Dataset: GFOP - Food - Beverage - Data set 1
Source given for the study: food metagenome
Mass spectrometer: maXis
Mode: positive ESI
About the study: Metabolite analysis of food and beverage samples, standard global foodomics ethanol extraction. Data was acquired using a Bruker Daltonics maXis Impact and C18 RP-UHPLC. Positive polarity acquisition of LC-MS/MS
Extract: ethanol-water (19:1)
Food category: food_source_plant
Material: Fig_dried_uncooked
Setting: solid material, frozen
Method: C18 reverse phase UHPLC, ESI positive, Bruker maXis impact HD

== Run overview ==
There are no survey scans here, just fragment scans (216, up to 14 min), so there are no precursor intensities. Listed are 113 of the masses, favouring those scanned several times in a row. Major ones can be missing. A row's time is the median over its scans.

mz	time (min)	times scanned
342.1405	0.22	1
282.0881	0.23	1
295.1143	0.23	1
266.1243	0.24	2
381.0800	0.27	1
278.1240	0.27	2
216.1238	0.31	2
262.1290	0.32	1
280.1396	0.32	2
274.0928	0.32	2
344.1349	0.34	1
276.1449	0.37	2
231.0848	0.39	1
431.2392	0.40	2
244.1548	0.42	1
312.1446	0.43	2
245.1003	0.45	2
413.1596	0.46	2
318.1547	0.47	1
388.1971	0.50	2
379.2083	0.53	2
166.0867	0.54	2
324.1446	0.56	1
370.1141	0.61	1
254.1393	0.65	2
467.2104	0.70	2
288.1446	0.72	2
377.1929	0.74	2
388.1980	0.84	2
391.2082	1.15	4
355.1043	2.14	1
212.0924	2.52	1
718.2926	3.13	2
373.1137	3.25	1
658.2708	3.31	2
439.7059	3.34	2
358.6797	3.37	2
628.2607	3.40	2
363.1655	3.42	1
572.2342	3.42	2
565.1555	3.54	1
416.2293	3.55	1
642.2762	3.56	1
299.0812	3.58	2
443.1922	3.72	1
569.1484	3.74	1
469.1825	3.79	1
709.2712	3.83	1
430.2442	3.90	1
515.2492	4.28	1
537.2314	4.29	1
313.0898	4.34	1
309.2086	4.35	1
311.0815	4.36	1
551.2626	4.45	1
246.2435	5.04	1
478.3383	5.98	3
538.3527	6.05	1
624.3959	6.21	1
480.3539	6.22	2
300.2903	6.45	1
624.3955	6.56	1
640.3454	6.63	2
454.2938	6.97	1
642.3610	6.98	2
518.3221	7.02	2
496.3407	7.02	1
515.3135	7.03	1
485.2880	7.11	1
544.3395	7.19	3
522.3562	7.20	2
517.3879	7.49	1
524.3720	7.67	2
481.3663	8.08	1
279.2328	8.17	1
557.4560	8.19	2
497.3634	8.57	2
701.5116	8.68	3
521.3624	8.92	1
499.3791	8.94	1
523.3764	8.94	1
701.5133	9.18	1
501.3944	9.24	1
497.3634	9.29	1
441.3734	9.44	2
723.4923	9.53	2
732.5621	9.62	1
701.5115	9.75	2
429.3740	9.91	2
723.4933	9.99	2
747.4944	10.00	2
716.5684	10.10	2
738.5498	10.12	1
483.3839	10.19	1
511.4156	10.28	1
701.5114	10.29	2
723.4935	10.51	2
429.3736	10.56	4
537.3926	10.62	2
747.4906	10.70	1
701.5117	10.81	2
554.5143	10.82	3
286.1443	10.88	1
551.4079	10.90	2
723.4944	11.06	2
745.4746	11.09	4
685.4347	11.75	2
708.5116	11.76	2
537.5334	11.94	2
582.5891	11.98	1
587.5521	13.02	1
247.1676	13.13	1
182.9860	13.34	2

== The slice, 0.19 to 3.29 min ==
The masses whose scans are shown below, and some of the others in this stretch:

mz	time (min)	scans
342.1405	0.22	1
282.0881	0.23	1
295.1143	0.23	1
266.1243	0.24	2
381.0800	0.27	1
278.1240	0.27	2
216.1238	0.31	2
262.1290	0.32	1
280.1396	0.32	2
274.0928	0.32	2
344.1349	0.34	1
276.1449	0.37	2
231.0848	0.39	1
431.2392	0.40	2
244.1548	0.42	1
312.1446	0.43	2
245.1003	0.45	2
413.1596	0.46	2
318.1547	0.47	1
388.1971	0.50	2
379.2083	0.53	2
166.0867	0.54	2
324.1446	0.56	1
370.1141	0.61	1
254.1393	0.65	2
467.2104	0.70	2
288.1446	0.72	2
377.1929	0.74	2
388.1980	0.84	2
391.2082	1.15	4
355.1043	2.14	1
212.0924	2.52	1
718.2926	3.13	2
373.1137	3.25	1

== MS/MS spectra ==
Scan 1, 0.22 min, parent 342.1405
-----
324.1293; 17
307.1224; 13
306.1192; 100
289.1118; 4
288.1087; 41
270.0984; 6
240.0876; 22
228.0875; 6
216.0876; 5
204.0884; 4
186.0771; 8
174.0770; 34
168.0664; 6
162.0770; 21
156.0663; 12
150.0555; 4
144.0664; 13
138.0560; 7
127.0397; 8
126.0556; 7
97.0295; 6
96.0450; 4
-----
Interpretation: Ion C12H24NO10+, likely [M+H]+ of C12H23NO10; structure open.

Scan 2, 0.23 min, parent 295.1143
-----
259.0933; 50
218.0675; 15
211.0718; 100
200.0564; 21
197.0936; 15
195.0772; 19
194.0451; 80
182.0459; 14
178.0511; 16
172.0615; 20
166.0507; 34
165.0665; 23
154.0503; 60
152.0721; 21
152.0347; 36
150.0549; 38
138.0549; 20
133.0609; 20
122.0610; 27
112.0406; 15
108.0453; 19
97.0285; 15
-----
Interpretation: Ion C10H19N2O8+, likely [M+H]+ of C10H18N2O8; structure open.
Structure candidates for C10H18N2O8 [M+H]+, most likely first:
  NC(=O)CC(NC(C=O)C(O)C(O)C(O)CO)C(=O)O (in silico) 0.15
  Fructose-asparagine, NC(=O)CC(NCC(=O)C(O)C(O)C(O)CO)C(=O)O 0.12
  NC(=O)CC(NCC1(O)OCC(O)C(O)C1O)C(=O)O 0.05
  none of these 0.68

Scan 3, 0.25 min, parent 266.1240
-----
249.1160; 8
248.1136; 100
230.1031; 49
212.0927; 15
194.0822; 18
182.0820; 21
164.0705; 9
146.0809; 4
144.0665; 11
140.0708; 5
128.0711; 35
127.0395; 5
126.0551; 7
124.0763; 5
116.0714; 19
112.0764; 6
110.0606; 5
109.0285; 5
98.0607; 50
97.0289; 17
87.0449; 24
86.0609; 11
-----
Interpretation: The ion is C10H20NO7+. Class: Carboxylic acids and derivatives.

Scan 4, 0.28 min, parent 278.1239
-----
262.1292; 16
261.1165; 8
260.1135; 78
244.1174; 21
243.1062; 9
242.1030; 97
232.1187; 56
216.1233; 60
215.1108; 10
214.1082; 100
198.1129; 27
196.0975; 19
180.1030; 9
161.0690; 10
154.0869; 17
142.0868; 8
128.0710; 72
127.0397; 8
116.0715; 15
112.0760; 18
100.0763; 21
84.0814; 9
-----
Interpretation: Ion C11H20NO7+, likely [M+H]+ of C11H19NO7; structure open.
Structure candidates for C11H19NO7 [M+H]+, most likely first:
  O=C(CN1CCCC1C(=O)O)C(O)C(O)C(O)CO 0.25
  O=C(O)C1CCCN1CC1(O)OCC(O)C(O)C1O 0.12
  N-(1-Deoxy-1-fructosyl)proline, O=C(O)C1CCCN1CC1(O)OC(CO)C(O)C1O 0.07
  O=C(O)C1CCCN1C1C(O)OC(CO)C(O)C1O 0.05
  none of these 0.51

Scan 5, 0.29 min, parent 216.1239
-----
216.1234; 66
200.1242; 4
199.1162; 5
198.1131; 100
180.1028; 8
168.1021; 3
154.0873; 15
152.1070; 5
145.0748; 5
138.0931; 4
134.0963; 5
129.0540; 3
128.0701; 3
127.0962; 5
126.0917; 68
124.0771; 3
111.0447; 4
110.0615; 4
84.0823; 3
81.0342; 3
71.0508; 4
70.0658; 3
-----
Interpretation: The ion is C10H18NO4+.

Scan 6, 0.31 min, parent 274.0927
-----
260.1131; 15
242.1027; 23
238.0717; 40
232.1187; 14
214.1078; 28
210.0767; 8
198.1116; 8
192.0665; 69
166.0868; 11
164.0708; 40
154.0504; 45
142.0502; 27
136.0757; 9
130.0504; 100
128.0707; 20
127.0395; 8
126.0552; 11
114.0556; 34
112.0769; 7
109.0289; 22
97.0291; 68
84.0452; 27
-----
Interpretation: Ion C11H16NO7+, likely [M+H]+ of C11H15NO7; structure open. Class: Carboxylic acids and derivatives.
Structure candidates for C11H17NO8 [M+H-H2O]+, most likely first:
  O=C(O)C1CCC(=O)N1CC1(O)OCC(O)C(O)C1O 0.08
  N-Fructosyl pyroglutamate, O=C(O)C1CCC(=O)N1CC1(O)OC(CO)C(O)C1O 0.07
  none of these 0.85

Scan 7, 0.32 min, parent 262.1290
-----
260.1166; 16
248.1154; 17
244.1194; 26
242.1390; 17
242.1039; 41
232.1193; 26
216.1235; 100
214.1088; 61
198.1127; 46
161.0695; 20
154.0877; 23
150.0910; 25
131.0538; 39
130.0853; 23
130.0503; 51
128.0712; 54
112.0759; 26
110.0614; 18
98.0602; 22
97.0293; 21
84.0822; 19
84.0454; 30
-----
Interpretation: The ion is C11H20NO6+. Class: Carboxylic acids and derivatives.

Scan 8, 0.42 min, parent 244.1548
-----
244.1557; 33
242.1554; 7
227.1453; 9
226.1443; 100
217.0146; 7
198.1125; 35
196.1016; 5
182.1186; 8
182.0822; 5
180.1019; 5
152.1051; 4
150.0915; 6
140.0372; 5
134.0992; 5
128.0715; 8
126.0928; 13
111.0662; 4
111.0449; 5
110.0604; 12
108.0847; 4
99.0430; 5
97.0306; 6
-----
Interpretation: The ion is C12H22NO4+.

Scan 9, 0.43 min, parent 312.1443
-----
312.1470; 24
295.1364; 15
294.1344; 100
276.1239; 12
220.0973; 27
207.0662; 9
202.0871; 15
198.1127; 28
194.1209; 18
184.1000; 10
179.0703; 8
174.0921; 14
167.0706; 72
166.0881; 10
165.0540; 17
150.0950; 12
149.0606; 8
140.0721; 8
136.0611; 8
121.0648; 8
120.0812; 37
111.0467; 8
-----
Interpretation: Ion C15H22NO6+, likely [M+H]+ of C15H21NO6; structure open.

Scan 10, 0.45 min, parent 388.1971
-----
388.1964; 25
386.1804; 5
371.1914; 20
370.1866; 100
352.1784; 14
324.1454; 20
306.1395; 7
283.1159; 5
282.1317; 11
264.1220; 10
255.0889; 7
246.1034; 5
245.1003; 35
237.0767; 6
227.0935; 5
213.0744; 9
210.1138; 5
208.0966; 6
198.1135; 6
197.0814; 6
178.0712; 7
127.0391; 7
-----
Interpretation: Losses from the precursor: H2O to 370.1866. Tentative composition C18H30NO8+.

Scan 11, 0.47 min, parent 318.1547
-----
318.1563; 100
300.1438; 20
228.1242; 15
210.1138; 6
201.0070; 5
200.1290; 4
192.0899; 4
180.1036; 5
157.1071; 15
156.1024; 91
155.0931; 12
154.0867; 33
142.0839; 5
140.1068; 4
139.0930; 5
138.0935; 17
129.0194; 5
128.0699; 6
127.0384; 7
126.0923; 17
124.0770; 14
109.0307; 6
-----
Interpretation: Losses from the precursor: H2O to 300.1438, C6H10O5 to 156.1024. Tentative composition C14H24NO7+.

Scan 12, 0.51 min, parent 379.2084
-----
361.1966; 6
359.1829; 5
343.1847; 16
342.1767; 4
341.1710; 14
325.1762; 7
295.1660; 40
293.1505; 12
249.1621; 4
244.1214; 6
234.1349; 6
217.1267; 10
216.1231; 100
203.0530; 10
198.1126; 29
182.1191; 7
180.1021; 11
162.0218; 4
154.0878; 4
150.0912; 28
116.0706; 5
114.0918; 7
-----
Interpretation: Ion C16H31N2O8+, likely [M+H]+ of C16H30N2O8; structure open. Class: Carboxylic acids and derivatives.
Structure candidates for C16H30N2O8 [M+H]+, most likely first:
  CC(C)C(NC(=O)C(NCC(=O)C(O)C(O)C(O)CO)C(C)C)C(=O)O (in silico) 0.10
  CC(C)C(NC(=O)C(NCC1(O)OCC(O)C(O)C1O)C(C)C)C(=O)O (in silico) 0.04
  none of these 0.86

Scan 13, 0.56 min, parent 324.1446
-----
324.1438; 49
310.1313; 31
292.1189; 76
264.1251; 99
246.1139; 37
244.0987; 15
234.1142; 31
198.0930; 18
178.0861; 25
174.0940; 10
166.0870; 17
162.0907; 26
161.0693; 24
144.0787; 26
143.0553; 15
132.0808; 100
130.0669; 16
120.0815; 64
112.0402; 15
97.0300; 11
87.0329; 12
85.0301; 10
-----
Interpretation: The ion is C16H22NO6+.

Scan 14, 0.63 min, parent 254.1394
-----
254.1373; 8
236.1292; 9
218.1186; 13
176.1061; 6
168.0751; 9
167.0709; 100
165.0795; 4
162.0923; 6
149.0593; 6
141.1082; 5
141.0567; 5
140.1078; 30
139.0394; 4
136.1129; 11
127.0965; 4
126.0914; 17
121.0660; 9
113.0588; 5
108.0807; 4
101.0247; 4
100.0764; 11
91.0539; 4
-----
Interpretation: Ion C13H20NO4+, likely [M+H]+ of C13H19NO4; structure open.

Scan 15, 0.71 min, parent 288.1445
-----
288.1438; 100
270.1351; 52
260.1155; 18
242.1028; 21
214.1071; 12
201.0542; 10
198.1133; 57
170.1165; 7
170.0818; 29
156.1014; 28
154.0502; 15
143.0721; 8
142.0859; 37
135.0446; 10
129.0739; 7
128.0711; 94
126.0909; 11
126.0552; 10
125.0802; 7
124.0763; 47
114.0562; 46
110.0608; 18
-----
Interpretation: The ion is C13H22NO6+.

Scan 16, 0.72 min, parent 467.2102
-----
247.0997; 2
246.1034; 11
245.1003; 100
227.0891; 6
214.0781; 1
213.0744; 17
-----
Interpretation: No annotation.

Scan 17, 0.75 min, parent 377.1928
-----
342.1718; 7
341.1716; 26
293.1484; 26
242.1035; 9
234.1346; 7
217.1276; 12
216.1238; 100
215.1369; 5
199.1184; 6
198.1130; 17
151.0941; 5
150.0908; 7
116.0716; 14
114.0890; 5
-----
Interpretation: Ion C16H29N2O8+, likely [M+H]+ of C16H28N2O8; structure open. Class: Carboxylic acids and derivatives.
Structure candidates for C16H28N2O8 [M+H]+, most likely first:
  CC(C)C(NCC(=O)C(O)C(O)C(O)CO)C(=O)N1CCCC1C(=O)O (in silico) 0.14
  none of these 0.86

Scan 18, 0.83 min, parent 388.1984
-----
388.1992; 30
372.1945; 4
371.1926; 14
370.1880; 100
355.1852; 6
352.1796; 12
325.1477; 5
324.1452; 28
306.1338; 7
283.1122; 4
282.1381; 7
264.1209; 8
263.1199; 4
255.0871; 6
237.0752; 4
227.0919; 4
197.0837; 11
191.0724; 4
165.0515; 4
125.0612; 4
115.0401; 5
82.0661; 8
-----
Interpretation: Losses from the precursor: H2O to 370.1880, 2 H2O to 352.1796. By mass alone: 115.0401 C5H7O3+, 82.0661 C5H8N+.

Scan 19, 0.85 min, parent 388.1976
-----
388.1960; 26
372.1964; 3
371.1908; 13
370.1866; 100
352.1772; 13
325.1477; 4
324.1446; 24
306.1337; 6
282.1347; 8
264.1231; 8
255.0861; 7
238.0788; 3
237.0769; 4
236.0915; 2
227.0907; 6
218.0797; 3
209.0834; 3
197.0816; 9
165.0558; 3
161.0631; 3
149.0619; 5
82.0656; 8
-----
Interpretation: The ion is best explained as C18H30NO8+.

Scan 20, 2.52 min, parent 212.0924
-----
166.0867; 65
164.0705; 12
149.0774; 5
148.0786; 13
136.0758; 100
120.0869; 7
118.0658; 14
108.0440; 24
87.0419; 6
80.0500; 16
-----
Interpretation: Ion C10H14NO4+, likely [M+H]+ of C10H13NO4; structure open.
Structure candidates for C10H13NO4 [M+H]+, most likely first:
  4-[2-formyl-5-(hydroxymethyl)pyrrol-1-yl]butanoic acid, O=Cc1ccc(CO)n1CCCC(=O)O 0.33
  2-[2-formyl-5-(hydroxymethyl)pyrrol-1-yl]butanoic acid, CCC(C(=O)O)n1c(C=O)ccc1CO 0.04
  none of these 0.63

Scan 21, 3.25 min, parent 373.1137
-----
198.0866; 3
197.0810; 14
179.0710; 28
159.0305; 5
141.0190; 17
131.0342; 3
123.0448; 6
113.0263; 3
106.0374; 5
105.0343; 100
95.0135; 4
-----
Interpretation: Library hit: 6-(3-benzoyloxy-2-hydroxypropoxy)-3,4,5-trihydroxyoxane-2-carboxylic acid; C16H20O10; [M+H]+; C(=O)(O)C1OC(OCC(O)COC(=O)c2ccccc2)C(O)C(O)C1O. No standard was run, so an isomer is possible. Belongs to Organooxygen compounds.

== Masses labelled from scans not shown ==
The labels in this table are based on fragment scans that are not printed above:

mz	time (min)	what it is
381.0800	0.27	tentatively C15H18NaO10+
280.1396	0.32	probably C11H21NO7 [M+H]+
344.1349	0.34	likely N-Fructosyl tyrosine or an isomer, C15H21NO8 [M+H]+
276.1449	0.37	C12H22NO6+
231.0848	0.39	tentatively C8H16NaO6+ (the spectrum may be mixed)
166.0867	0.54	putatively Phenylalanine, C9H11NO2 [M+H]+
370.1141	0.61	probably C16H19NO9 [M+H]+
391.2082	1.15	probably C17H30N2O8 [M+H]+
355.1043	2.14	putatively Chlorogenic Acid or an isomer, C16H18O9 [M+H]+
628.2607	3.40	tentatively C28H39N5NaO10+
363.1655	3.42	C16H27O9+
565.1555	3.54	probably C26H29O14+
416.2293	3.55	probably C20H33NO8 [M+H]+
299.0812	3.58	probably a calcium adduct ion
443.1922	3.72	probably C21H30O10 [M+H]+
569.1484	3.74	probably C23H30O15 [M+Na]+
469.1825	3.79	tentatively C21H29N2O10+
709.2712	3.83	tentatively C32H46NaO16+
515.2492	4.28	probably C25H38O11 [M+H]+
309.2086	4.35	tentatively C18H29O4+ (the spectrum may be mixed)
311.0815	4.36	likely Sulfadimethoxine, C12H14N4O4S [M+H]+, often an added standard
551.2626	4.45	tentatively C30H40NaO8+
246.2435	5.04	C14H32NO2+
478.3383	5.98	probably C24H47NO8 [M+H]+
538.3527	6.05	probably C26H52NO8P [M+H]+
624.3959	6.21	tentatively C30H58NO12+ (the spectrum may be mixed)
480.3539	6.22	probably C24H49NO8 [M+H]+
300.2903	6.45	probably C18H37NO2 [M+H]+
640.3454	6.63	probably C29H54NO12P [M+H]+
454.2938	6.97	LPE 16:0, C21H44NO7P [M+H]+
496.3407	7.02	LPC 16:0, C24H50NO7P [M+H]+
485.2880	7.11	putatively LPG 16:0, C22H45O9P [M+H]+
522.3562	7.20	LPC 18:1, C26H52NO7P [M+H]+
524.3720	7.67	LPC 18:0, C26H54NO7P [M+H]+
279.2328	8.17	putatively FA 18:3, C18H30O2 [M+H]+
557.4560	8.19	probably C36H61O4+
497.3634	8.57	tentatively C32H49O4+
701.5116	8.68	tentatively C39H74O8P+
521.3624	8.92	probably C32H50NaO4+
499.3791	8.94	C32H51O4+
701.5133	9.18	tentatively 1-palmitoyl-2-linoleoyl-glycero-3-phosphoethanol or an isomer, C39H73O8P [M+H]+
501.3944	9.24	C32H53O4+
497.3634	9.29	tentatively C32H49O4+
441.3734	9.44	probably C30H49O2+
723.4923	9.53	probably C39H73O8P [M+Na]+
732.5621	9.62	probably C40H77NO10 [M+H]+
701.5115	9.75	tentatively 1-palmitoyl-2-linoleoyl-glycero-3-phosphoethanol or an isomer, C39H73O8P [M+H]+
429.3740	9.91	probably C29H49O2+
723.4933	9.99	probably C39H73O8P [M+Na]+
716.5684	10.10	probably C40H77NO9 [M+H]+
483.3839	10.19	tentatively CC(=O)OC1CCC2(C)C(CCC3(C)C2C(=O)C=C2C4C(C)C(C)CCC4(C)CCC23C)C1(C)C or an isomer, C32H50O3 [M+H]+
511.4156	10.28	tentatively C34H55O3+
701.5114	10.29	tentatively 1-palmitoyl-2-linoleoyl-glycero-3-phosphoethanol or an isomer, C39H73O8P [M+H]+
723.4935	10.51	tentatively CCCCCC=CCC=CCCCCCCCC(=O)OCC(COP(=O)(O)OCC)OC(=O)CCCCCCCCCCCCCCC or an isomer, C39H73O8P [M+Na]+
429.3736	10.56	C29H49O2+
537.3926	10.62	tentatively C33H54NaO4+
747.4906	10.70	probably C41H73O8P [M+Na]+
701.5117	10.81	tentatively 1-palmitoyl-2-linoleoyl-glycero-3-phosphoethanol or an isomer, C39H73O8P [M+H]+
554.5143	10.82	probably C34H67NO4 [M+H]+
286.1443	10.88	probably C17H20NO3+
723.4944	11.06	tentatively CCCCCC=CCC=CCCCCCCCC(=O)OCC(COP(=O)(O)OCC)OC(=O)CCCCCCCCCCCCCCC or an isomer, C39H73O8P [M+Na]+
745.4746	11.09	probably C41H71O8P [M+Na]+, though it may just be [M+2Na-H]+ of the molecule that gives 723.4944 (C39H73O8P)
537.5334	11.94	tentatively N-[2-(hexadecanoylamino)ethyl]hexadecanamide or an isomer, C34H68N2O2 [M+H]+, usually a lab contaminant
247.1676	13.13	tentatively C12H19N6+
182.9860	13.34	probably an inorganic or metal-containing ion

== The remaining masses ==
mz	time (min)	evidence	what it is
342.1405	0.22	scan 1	probably C12H23NO10 [M+H]+
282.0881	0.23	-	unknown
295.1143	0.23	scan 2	probably C10H18N2O8 [M+H]+
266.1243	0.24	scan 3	C10H20NO7+
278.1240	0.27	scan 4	probably C11H19NO7 [M+H]+
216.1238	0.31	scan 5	C10H18NO4+
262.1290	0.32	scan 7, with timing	probably [M+H-H2O]+ of the molecule that gives 280.1396 (C11H21NO7)
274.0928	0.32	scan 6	probably C11H15NO7 [M+H]+
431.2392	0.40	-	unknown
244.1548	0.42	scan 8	C12H22NO4+
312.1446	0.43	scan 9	probably C15H21NO6 [M+H]+
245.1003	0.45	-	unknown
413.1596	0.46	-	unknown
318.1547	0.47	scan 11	tentatively C14H24NO7+
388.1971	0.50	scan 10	tentatively C18H30NO8+
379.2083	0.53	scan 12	probably C16H30N2O8 [M+H]+
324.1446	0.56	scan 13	C16H22NO6+
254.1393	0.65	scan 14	probably C13H19NO4 [M+H]+
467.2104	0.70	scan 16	unknown
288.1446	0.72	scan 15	C13H22NO6+
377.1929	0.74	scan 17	probably C16H28N2O8 [M+H]+
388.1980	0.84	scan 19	C18H30NO8+
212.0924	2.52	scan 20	probably C10H13NO4 [M+H]+
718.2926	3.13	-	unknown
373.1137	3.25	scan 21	putatively 6-(3-benzoyloxy-2-hydroxypropoxy)-3,4,5-trihydroxyoxane-2-carboxylic acid or an isomer, C16H20O10 [M+H]+
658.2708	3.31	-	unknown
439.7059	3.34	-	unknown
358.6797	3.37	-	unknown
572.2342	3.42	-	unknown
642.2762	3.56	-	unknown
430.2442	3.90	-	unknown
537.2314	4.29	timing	probably [M+Na]+ of the molecule that gives 515.2492 (C25H38O11)
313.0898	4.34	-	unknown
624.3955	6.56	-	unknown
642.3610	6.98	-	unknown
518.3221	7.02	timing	probably [M+Na]+ of the molecule that gives 496.3407 (LPC 16:0)
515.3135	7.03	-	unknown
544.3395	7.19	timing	probably [M+Na]+ of the molecule that gives 522.3562 (LPC 18:1)
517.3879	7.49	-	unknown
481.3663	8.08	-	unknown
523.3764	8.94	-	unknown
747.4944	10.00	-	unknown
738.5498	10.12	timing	probably [M+Na]+ of the molecule that gives 716.5684 (C40H77NO9)
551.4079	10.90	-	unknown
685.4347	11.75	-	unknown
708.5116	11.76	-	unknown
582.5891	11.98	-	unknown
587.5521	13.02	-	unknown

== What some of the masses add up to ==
- At 0.32 min, 2 masses probably come from one molecule, C11H21NO7: 280.1396 [M+H]+ and 262.1290 [M+H-H2O]+.
- At 4.28 min, 2 masses probably come from one molecule, C25H38O11: 515.2492 [M+H]+ and 537.2314 [M+Na]+.
- At 7.02 min, 2 masses probably come from one molecule, LPC 16:0 (C24H50NO7P): 496.3407 [M+H]+ and 518.3221 [M+Na]+.
- At 7.20 min, 2 masses probably come from one molecule, LPC 18:1 (C26H52NO7P): 522.3562 [M+H]+ and 544.3395 [M+Na]+.
- At 10.10 min, 2 masses probably come from one molecule, C40H77NO9: 716.5684 [M+H]+ and 738.5498 [M+Na]+.